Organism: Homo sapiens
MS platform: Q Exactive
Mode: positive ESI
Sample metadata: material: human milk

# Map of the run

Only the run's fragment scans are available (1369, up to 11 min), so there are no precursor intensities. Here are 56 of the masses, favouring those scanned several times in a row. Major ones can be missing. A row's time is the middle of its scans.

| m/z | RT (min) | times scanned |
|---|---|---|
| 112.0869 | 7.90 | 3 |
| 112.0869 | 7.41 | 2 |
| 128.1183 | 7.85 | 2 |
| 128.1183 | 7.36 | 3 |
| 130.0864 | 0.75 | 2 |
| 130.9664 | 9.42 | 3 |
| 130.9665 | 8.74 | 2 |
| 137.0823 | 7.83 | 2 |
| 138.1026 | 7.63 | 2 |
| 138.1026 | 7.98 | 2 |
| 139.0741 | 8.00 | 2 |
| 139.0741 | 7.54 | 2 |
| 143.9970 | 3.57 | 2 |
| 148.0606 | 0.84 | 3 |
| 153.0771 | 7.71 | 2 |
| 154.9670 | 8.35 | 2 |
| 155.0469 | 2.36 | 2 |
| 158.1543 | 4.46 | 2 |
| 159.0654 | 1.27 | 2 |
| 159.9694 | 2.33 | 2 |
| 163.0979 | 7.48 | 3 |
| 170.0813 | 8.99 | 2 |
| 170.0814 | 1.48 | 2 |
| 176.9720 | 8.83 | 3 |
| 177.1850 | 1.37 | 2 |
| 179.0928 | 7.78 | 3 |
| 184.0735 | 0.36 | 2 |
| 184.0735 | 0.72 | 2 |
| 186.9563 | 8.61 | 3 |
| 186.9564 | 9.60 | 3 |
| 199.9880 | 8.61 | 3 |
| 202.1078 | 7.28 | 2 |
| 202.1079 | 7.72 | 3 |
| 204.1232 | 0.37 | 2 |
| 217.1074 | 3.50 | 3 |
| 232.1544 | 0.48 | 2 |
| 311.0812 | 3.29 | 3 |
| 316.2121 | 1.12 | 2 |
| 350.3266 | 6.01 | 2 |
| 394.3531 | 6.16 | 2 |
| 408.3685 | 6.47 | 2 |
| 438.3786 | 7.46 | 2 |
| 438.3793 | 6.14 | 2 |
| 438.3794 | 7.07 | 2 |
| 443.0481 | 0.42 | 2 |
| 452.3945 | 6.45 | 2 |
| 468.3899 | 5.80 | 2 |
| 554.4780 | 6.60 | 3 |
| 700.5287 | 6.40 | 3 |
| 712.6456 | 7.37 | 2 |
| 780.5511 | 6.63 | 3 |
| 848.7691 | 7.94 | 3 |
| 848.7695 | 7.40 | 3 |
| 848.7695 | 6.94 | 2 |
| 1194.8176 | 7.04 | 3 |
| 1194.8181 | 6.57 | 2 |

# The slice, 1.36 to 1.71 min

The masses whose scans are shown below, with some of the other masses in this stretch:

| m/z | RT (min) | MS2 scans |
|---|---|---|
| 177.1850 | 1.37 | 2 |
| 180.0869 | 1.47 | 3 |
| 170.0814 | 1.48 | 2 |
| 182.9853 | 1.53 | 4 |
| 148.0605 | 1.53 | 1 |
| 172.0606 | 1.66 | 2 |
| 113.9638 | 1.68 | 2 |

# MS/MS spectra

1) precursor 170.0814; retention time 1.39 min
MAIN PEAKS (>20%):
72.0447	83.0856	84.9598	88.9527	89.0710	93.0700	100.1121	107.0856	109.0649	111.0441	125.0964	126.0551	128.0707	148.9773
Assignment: Best ion formula, uncertain: C8H12NO3+. (p = 0.57).
Peak assignments:
  128.0707: C6H10NO2+ (C2H2O lost)
  126.0551: C6H8NO2+ (C2H4O lost)
  111.0441: C6H7O2+ (C2H5NO lost)
  109.0649: C7H9O+ (CH3NO2 lost)
  93.0700: C7H9+ (CH3NO3 lost)
  83.0856: C6H11+ (C2HNO3 lost)
  72.0447: C3H6NO+ (C5H6O2 lost)

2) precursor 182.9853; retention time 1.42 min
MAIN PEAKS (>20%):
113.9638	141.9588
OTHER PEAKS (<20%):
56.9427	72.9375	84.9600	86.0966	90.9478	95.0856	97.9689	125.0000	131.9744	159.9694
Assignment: Reads as inorganic or metal-containing ion. (p = 0.80)

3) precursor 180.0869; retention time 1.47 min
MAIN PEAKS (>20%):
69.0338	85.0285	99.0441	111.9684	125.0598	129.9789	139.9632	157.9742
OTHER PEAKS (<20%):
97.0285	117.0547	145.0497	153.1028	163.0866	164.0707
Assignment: Best ion formula, uncertain: C6H14NO5+. Some main peaks are unassigned, so the spectrum may be mixed.

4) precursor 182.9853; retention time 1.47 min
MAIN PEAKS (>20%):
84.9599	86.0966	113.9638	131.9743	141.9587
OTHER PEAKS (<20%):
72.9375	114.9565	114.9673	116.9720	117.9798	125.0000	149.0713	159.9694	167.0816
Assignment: Likely iron adduct ion: FeC5H7N2O2+. (p = 0.72)

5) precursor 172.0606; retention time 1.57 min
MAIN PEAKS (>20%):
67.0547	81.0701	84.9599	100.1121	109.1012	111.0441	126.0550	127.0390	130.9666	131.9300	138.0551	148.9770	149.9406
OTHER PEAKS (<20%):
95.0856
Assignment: Ion formula C7H10NO4+; adduct and structure open. This scan alone may not settle the call. Some main peaks are unassigned, so the spectrum may be mixed.

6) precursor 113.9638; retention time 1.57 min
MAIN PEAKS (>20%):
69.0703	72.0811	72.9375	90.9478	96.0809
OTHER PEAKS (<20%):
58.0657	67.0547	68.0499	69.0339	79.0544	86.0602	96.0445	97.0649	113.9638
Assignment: Likely iron adduct ion: FeC2H4NO+. This scan alone may not settle the call. (p = 0.95)

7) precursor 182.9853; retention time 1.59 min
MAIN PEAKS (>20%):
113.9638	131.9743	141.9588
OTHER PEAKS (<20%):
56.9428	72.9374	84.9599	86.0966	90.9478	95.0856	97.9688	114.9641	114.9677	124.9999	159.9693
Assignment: Reads as inorganic or metal-containing ion. (p = 0.80)

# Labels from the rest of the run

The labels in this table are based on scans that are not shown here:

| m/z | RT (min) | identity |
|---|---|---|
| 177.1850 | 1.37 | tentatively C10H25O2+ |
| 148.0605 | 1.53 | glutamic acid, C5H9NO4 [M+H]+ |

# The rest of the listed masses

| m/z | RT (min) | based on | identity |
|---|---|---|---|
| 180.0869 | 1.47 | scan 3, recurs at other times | tentatively C6H14NO5+ (the spectrum may be mixed) (perhaps background, or a peak's tail) |
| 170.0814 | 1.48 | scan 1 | tentatively C8H12NO3+ |
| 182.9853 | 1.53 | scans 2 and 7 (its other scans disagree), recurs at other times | probably an inorganic or metal-containing ion (perhaps background, or a peak's tail) |
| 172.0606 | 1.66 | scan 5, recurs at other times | probably C7H10NO4+ (the spectrum may be mixed) (perhaps background, or a peak's tail) |
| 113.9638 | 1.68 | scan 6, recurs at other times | probably an iron adduct ion (perhaps background, or a peak's tail) |